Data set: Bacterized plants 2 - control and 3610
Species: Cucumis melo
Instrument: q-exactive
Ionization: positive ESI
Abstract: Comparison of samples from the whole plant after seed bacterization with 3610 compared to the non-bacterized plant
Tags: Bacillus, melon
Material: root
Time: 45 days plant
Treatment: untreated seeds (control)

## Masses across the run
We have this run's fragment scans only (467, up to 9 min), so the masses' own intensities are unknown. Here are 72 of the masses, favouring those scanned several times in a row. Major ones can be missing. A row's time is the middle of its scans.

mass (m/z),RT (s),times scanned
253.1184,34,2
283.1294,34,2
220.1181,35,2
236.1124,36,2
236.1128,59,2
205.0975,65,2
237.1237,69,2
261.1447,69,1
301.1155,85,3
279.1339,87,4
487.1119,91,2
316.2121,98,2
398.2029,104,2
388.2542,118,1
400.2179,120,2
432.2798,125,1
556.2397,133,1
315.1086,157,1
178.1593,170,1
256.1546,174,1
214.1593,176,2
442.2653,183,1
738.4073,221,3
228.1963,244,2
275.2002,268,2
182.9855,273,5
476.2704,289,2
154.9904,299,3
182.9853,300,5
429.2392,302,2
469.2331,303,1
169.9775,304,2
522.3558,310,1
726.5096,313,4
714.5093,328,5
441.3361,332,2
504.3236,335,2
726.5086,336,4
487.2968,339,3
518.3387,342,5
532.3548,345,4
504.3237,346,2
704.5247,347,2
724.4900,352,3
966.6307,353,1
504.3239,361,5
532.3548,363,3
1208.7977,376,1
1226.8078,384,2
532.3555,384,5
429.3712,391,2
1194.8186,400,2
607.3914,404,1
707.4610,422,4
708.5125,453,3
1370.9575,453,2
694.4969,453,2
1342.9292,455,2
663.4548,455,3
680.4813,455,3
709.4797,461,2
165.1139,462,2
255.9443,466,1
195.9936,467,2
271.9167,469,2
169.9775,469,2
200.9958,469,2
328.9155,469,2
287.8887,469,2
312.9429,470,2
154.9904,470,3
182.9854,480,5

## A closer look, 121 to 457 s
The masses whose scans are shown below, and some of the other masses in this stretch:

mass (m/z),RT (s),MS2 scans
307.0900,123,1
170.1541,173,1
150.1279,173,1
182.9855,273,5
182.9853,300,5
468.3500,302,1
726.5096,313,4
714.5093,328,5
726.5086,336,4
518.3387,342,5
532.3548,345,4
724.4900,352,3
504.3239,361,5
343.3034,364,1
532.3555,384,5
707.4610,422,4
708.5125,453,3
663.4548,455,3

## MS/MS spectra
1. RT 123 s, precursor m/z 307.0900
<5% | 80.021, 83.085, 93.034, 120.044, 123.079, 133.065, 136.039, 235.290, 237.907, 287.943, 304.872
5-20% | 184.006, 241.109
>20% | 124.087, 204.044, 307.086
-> Fragments with one fitting formula: 124.087 C6H10N3+, 93.034 C6H5O+, 83.085 C6H11+. Formula: undetermined. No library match.

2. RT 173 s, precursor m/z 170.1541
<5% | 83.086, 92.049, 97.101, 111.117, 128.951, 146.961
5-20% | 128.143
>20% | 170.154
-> C10H20NO+; most likely C10H19NO as [M+H]+. No structure assigned. Estimated probability 0.80.
Fragment ions:
170.154 precursor
128.143 C8H18N+ (C2H2O lost)
111.117 C8H15+ (C2H5NO lost)
97.101 C7H13+ (C3H7NO lost)
83.086 C6H11+ (C4H9NO lost)

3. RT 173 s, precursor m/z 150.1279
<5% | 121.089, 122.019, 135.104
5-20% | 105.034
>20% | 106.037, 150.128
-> Best ion formula, uncertain: C10H16N+. The call may need more than this one scan.

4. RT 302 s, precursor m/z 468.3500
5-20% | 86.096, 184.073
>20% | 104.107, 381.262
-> Fragments with one fitting formula: 104.107 C5H14NO+, 86.096 C5H12N+. Formula: undetermined. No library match.

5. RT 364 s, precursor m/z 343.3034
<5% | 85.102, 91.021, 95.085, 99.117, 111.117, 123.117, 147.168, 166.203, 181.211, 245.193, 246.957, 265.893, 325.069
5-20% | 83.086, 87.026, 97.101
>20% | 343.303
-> Fragments with one fitting formula: 123.117 C9H15+, 111.117 C8H15+, 99.117 C7H15+, 97.101 C7H13+, 95.085 C7H11+, 85.102 C6H13+, 83.086 C6H11+. Formula candidates: C21H43OS+ 0.13. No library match.

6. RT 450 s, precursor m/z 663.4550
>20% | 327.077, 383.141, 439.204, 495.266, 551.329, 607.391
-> Precursor loses C4H8 to 607.391. Formula candidates: C42H64O4P+ 0.46. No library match.

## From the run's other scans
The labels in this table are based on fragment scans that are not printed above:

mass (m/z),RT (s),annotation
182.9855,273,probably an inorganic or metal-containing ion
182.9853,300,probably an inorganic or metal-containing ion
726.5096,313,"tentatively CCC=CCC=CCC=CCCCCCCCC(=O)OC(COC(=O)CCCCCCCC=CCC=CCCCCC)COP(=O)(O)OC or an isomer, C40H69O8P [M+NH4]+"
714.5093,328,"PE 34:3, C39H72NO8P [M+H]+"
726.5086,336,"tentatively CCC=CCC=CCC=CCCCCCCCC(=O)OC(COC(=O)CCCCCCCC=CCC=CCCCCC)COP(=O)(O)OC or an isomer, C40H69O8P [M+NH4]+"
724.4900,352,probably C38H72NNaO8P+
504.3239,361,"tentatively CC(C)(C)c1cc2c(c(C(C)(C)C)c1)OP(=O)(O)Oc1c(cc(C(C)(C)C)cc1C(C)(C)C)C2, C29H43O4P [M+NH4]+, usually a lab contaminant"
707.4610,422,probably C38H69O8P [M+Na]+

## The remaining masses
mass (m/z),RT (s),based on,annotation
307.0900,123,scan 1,unknown
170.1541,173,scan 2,probably C10H19NO [M+H]+
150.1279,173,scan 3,tentatively C10H16N+
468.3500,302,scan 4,unknown
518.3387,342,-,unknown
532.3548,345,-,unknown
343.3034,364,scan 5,unknown
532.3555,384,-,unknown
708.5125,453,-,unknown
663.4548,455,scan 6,unknown